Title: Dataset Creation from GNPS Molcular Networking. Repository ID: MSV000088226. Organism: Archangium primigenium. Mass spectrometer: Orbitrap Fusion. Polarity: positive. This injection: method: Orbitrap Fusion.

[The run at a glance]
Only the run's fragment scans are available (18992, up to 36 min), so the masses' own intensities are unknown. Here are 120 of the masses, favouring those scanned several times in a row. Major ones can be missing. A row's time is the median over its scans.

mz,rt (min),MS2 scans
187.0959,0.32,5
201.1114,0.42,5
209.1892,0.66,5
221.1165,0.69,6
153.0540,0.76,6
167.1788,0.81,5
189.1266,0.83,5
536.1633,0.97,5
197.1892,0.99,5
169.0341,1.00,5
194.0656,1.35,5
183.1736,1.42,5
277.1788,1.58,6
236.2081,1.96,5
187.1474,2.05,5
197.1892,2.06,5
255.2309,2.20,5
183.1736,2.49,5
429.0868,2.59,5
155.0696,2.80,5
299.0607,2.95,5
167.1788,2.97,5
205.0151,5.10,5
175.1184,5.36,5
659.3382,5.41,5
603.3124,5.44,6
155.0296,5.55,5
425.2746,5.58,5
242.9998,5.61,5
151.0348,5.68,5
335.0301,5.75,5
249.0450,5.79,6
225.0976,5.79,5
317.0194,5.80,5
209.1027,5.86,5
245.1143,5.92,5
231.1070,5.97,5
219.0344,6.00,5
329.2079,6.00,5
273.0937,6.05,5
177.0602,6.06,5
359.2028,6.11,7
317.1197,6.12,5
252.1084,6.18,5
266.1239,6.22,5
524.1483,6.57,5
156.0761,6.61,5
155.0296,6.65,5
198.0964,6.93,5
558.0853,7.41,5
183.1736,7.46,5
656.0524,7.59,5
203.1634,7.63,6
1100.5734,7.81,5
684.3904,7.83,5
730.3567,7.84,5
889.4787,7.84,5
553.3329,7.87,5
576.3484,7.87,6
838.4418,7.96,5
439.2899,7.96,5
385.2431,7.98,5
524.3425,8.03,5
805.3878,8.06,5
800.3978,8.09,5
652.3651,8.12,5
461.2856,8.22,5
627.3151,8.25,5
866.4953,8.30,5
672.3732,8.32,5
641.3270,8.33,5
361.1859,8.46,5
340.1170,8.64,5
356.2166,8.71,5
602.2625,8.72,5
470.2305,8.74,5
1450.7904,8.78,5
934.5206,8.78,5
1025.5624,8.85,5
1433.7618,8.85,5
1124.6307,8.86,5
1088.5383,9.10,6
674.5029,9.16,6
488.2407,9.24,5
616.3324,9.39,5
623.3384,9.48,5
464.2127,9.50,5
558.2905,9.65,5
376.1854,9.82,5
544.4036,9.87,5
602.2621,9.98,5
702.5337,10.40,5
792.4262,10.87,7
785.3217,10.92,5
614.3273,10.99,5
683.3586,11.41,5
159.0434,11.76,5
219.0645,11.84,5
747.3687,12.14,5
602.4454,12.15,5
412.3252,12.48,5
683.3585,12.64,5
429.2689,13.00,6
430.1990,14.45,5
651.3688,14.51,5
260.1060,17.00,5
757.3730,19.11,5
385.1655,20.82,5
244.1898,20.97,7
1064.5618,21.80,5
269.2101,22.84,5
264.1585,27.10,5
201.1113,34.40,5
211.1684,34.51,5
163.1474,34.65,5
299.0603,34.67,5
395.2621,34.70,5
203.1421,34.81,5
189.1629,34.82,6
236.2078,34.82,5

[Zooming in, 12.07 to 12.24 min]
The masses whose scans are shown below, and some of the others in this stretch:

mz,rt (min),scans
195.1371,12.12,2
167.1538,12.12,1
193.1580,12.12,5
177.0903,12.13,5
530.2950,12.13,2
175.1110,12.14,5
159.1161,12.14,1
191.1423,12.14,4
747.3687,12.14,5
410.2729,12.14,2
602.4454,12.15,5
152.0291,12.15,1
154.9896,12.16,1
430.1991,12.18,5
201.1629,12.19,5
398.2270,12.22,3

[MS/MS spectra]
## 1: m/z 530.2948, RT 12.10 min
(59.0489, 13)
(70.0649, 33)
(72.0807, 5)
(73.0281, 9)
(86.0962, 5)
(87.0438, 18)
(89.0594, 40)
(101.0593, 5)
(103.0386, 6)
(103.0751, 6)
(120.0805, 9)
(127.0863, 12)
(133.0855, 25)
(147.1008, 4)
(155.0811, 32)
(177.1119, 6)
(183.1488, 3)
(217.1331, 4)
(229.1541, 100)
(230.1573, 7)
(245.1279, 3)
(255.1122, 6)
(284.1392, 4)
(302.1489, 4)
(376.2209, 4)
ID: [M+H]+ of C27H39N5O6; a weak lead is CCC(C)C(NC(=O)C1CCCN1C(=O)C(Cc1ccccc1)NC(=O)C1CCCN1C(=O)CN)C(=O)O or something close to it. Confidence 0.52. Likely class: Polypeptides.
Annotated peaks: 59.0489: C3H7O+; 70.0649: C4H8N+; 72.0807: C4H10N+; 73.0281: C3H5O2+; 86.0962: C5H12N+; 87.0438: C4H7O2+; 101.0593: C5H9O2+; 103.0386: C4H7O3+; 103.0751: C5H11O2+; 120.0805: C8H10N+; 127.0863: C6H11N2O+; 155.0811: C7H11N2O2+; 229.1541: C11H21N2O3+; 255.1122: C15H15N2O2+; 284.1392: C16H18N3O2+; 302.1489: C16H20N3O3+
Candidates for C27H39N5O6 [M+H]+, with the chance of each: CCC(C)C(NC(=O)C1CCCN1C(=O)C(Cc1ccccc1)NC(=O)C1CCCN1C(=O)CN)C(=O)O (10%); CC(C)CC(NC(=O)C1CCCN1C(=O)C(Cc1ccccc1)NC(=O)C1CCCN1C(=O)CN)C(=O)O (7%); none of these (83%)

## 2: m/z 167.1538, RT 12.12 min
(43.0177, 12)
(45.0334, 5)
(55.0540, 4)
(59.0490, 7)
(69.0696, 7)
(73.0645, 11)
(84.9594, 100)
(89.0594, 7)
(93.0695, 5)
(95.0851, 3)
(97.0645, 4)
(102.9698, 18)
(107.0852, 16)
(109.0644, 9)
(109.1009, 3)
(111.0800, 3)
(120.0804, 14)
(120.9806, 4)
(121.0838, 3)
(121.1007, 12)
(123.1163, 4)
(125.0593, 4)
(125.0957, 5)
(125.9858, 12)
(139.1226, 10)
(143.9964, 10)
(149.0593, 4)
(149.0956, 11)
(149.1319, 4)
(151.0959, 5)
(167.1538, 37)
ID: Ion formula probably C10H19N2+. The call may need more than this one scan. Some main peaks are unassigned, so the spectrum may be mixed.

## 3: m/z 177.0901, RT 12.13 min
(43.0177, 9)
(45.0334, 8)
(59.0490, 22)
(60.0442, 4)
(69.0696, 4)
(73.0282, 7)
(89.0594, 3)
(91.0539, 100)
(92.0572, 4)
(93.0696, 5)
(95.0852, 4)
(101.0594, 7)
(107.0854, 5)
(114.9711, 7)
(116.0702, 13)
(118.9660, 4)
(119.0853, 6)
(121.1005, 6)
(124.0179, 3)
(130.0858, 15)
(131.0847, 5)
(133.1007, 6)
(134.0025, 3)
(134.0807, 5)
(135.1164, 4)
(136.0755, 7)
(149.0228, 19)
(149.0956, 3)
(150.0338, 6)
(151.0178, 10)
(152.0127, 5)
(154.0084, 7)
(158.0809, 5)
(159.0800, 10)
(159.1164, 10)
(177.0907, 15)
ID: Likely formula C11H12O2 ([M+H]+, ion C11H13O2+). Confidence 0.78.
Annotated peaks: 43.0177: C2H3O+ loss of C9H10O; 45.0334: C2H5O+ loss of C9H8O; 59.0490: C3H7O+ loss of C8H6O; 69.0696: C5H9+ loss of C6H4O2; 73.0282: C3H5O2+ loss of C8H8; 91.0539: C7H7+ loss of C4H6O2; 93.0696: C7H9+ loss of C4H4O2; 101.0594: C5H9O2+ loss of C6H4; 107.0854: C8H11+ loss of C3H2O2; 119.0853: C9H11+ loss of C2H2O2; 121.1005: C9H13+ loss of C2O2; 131.0847: C10H11+ loss of CH2O2; 133.1007: C10H13+ loss of CO2; 159.0800: C11H11O+ loss of H2O; 177.0907: C11H13O2+ precursor

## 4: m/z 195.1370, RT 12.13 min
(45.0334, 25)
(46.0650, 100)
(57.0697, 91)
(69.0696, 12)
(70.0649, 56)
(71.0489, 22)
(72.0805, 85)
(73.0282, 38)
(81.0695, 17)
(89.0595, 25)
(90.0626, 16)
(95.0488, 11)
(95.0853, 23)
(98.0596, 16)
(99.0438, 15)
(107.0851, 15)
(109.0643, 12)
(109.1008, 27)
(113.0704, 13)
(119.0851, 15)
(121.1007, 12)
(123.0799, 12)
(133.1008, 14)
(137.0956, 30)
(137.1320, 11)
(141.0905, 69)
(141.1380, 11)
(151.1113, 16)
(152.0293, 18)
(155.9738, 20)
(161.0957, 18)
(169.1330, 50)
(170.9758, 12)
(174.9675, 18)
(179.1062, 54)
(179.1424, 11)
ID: Small ions: 151.1113 C10H15O+, 141.1380 C8H17N2+, 141.0905 C8H13O2+, 137.1320 C10H17+, 137.0956 C9H13O+, 133.1008 C10H13+, 123.0799 C8H11O+, 121.1007 C9H13+, 119.0851 C9H11+, 109.1008 C8H13+, 109.0643 C7H9O+, 107.0851 C8H11+, 99.0438 C5H7O2+, 95.0853 C7H11+, 95.0488 C6H7O+, 89.0595 C4H9O2+, 81.0695 C6H9+, 73.0282 C3H5O2+, 72.0805 C4H10N+, 71.0489 C4H7O+, 69.0696 C5H9+, 57.0697 C4H9+, 46.0650 C2H8N+, 45.0334 C2H5O+.

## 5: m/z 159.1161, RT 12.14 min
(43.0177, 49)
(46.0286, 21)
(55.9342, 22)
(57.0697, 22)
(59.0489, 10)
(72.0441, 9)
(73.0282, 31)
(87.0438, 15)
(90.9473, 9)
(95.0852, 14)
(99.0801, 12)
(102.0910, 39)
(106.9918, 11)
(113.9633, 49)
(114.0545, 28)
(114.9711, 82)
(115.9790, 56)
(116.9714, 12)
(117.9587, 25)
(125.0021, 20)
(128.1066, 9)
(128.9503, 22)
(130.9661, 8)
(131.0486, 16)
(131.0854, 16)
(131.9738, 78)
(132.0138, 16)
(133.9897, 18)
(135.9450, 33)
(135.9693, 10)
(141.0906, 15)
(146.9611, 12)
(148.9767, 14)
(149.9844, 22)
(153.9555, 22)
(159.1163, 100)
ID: Ion formula probably C12H15+. The call may need more than this one scan. Some main peaks are unassigned, so the spectrum may be mixed.

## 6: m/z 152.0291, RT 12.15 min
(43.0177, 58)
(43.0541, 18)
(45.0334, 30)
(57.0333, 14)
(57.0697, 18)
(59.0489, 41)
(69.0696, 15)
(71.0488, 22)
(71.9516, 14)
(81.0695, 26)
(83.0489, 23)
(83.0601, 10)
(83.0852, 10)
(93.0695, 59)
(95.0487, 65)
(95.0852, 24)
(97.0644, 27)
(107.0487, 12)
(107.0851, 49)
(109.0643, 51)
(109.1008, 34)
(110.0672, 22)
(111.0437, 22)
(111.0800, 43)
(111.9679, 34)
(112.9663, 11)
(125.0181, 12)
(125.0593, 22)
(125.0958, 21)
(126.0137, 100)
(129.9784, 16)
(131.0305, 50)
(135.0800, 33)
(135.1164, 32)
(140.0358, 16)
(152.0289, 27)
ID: Mass differences fit HCN to 125.0181. Small ions: 107.0487 C7H7O+.

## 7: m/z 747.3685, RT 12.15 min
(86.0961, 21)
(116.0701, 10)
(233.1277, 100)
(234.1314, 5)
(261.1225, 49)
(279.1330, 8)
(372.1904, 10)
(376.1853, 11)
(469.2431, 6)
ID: Likely formula C39H50N6O9 ([M+H]+, ion C39H51N6O9+). Confidence 0.86.
Annotated peaks: 86.0961: C5H12N+; 116.0701: C5H10NO2+; 233.1277: C13H17N2O2+; 261.1225: C14H17N2O3+; 279.1330: C14H19N2O4+; 372.1904: C20H26N3O4+; 376.1853: C19H26N3O5+; 469.2431: C25H33N4O5+

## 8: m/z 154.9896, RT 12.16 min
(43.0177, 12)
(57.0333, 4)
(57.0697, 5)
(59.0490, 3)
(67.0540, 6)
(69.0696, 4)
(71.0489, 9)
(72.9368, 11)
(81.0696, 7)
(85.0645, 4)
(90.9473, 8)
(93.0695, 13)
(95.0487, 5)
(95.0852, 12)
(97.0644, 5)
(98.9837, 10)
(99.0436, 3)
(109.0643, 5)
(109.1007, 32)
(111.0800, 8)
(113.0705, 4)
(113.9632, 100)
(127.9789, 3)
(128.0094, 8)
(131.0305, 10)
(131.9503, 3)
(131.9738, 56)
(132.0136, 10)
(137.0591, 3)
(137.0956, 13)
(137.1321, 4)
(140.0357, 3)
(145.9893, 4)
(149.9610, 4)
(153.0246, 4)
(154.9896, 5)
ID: Likely iron adduct ion: FeC4H7N2O+. Confidence 0.95.

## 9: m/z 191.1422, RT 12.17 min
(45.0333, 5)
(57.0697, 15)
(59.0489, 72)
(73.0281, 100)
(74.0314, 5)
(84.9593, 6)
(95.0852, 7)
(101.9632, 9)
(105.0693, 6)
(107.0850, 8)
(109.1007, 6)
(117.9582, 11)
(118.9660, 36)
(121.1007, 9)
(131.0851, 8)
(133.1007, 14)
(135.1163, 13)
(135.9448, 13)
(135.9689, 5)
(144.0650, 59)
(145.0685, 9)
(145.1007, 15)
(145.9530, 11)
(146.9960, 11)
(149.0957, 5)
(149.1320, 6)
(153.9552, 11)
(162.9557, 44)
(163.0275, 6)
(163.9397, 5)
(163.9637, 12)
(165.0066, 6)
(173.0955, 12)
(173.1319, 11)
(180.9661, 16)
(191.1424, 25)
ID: Ion formula probably C13H19O+. Some main peaks are unassigned, so the spectrum may be mixed.

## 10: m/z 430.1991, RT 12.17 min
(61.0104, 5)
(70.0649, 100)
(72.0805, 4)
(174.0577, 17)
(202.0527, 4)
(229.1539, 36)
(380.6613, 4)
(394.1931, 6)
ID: Likely formula C19H31N3O6S ([M+H]+, ion C19H32N3O6S+). Confidence 0.95.
Annotated peaks: 61.0104: C2H5S+; 70.0649: C4H8N+; 72.0805: C4H10N+; 174.0577: C7H12NO2S+; 229.1539: C11H21N2O3+

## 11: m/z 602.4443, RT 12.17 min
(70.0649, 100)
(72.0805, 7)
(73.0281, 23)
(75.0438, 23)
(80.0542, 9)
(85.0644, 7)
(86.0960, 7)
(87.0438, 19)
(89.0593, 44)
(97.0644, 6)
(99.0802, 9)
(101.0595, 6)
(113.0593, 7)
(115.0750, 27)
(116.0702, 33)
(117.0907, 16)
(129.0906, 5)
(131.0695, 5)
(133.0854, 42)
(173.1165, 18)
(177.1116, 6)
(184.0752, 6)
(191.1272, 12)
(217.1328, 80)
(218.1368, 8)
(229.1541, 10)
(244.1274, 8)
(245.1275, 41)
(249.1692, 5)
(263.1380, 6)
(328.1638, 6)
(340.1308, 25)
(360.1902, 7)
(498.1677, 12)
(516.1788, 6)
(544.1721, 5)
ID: Small ions: 173.1165 C9H17O3+, 133.0854 C6H13O3+, 131.0695 C6H11O3+, 117.0907 C6H13O2+, 116.0702 C5H10NO2+, 115.0750 C6H11O2+, 113.0593 C6H9O2+, 101.0595 C5H9O2+, 99.0802 C6H11O+, 97.0644 C6H9O+, 89.0593 C4H9O2+, 87.0438 C4H7O2+, 86.0960 C5H12N+, 85.0644 C5H9O+, 75.0438 C3H7O2+, 73.0281 C3H5O2+, 72.0805 C4H10N+, 70.0649 C4H8N+.

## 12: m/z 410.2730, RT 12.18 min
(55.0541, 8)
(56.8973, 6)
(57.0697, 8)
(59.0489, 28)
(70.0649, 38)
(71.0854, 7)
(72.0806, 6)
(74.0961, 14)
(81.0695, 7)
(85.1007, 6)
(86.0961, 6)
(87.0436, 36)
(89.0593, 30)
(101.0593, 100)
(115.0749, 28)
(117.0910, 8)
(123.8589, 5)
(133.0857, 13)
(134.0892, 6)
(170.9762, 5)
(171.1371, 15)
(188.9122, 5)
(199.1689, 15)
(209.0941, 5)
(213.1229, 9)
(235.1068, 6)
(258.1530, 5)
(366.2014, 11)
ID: Tentative formulas, best first: C19H40NO8+, score 0.78. If C19H40NO8+: peaks explained: 199.1689 C12H23O2+, 171.1371 C10H19O2+, 133.0857 C6H13O3+, 117.0910 C6H13O2+, 115.0749 C6H11O2+, 101.0593 C5H9O2+, 89.0593 C4H9O2+, 87.0436 C4H7O2+, 85.1007 C6H13+, 81.0695 C6H9+, 71.0854 C5H11+, 59.0489 C3H7O+, 57.0697 C4H9+, 55.0541 C4H7+.

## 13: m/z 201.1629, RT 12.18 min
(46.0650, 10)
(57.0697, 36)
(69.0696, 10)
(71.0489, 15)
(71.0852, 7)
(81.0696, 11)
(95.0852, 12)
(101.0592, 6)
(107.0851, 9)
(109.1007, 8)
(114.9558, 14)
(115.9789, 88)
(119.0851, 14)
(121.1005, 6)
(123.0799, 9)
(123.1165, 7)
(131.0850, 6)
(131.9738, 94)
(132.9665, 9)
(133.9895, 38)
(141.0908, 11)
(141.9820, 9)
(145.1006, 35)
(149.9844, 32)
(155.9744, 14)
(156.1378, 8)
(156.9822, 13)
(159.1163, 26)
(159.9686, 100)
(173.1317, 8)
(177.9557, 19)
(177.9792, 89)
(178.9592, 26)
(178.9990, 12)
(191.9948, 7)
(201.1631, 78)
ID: Ion formula probably C15H21+. Some main peaks are unassigned, so the spectrum may be mixed.

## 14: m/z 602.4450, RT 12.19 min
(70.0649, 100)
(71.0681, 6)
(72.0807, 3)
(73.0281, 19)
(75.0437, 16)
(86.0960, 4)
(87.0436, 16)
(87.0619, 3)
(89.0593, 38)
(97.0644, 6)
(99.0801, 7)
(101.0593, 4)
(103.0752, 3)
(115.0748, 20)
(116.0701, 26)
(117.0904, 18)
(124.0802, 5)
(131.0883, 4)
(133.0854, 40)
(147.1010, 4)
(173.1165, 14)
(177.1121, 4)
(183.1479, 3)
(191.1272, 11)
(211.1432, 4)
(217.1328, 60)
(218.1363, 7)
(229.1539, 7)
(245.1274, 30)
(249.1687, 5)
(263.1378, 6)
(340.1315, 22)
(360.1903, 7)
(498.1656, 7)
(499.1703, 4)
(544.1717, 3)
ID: Ion formula probably C29H64NO11+. The call may need more than this one scan. Confidence 0.52.
Annotated peaks: 73.0281: C3H5O2+; 75.0437: C3H7O2+; 87.0436: C4H7O2+; 89.0593: C4H9O2+; 97.0644: C6H9O+; 99.0801: C6H11O+; 115.0748: C6H11O2+; 117.0904: C6H13O2+; 133.0854: C6H13O3+; 173.1165: C9H17O3+; 177.1121: C8H17O4+; 191.1272: C9H19O4+; 249.1687: C12H25O5+

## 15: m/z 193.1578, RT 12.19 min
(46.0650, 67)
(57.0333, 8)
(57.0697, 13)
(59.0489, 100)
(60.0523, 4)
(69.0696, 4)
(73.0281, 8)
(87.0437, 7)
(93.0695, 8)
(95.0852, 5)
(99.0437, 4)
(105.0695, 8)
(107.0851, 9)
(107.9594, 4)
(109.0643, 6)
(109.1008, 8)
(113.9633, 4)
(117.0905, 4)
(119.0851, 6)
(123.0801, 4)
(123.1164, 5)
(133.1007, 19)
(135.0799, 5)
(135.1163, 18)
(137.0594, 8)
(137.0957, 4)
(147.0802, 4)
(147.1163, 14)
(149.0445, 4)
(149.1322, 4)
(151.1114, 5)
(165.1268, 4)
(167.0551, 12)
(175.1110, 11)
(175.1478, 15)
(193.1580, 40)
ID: Likely formula C13H20O ([M+H]+, ion C13H21O+). Confidence 0.80.
Annotated peaks: 57.0333: C3H5O+ loss of C10H16; 57.0697: C4H9+ loss of C9H12O; 59.0489: C3H7O+ loss of C10H14; 69.0696: C5H9+ loss of C8H12O; 93.0695: C7H9+ loss of C6H12O; 95.0852: C7H11+ loss of C6H10O; 105.0695: C8H9+ loss of C5H12O; 107.0851: C8H11+ loss of C5H10O; 109.0643: C7H9O+ loss of C6H12; 109.1008: C8H13+ loss of C5H8O; 119.0851: C9H11+ loss of C4H10O; 123.0801: C8H11O+ loss of C5H10; 123.1164: C9H15+ loss of C4H6O; 133.1007: C10H13+ loss of C3H8O; 135.0799: C9H11O+ loss of C4H10; 135.1163: C10H15+ loss of C3H6O; 137.0957: C9H13O+ loss of C4H8; 147.1163: C11H15+ loss of C2H6O; 151.1114: C10H15O+ loss of C3H6; 175.1478: C13H19+ loss of H2O; 193.1580: C13H21O+ precursor

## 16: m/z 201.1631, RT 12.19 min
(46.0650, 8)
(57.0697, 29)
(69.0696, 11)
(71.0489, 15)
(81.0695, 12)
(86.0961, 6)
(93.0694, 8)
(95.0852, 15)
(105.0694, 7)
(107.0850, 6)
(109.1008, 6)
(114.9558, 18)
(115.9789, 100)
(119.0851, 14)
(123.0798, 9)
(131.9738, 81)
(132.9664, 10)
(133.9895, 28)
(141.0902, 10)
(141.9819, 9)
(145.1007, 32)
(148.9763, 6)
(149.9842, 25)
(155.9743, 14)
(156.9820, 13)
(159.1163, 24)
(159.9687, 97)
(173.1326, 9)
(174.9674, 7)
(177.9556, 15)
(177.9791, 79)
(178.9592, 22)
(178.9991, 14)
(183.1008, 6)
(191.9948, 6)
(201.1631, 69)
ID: Ion formula probably C15H21+. Some main peaks are unassigned, so the spectrum may be mixed.

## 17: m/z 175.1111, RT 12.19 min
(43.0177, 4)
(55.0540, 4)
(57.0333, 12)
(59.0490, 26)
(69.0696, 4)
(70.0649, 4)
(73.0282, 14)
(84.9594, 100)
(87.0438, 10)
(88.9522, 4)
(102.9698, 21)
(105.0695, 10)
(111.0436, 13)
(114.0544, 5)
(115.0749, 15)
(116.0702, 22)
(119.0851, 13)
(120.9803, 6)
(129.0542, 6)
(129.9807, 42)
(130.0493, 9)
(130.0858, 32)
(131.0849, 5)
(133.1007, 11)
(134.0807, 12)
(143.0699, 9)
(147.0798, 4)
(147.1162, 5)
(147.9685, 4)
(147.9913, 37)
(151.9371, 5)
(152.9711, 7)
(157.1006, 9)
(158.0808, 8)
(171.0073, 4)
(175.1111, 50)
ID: The ion is C12H15O+. May be an in-source fragment. Some main peaks are unassigned, so the spectrum may be mixed.

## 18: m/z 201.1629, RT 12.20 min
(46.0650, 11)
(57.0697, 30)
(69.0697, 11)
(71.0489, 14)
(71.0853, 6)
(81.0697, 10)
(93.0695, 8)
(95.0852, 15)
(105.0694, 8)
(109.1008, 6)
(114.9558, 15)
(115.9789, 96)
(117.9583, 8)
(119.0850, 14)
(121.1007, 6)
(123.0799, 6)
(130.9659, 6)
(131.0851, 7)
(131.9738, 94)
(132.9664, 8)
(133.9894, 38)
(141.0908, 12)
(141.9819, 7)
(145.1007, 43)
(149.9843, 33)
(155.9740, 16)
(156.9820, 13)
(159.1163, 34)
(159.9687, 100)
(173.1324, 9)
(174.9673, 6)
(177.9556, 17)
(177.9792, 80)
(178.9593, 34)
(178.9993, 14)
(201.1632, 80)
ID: Ion formula probably C15H21+. Some main peaks are unassigned, so the spectrum may be mixed.

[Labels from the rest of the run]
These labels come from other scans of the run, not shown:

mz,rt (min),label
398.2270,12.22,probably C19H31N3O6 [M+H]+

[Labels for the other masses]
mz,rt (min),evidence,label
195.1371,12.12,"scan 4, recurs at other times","unknown (perhaps background, or a peak's tail)"
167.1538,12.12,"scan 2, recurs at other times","tentatively C10H19N2+ (the spectrum may be mixed) (perhaps background, or a peak's tail)"
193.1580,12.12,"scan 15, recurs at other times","probably C13H20O [M+H]+ (perhaps background, or a peak's tail)"
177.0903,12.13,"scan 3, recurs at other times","probably C11H12O2 [M+H]+ (perhaps background, or a peak's tail)"
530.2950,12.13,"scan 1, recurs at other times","tentatively CCC(C)C(NC(=O)C1CCCN1C(=O)C(Cc1ccccc1)NC(=O)C1CCCN1C(=O)CN)C(=O)O or an isomer, C27H39N5O6 [M+H]+ (perhaps background, or a peak's tail)"
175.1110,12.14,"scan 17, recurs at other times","probably C12H15O+ (the spectrum may be mixed) (perhaps background, or a peak's tail)"
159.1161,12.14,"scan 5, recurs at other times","tentatively C12H15+ (the spectrum may be mixed) (perhaps background, or a peak's tail)"
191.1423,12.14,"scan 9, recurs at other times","tentatively C13H19O+ (the spectrum may be mixed) (perhaps background, or a peak's tail)"
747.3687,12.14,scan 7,probably C39H50N6O9 [M+H]+
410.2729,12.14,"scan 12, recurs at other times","unknown (perhaps background, or a peak's tail)"
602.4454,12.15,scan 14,tentatively C29H64NO11+
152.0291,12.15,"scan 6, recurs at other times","unknown (perhaps background, or a peak's tail)"
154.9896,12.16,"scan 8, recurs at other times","probably an iron adduct ion (perhaps background, or a peak's tail)"
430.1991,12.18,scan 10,probably C19H31N3O6S [M+H]+
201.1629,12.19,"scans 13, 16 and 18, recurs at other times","tentatively C15H21+ (the spectrum may be mixed) (perhaps background, or a peak's tail)"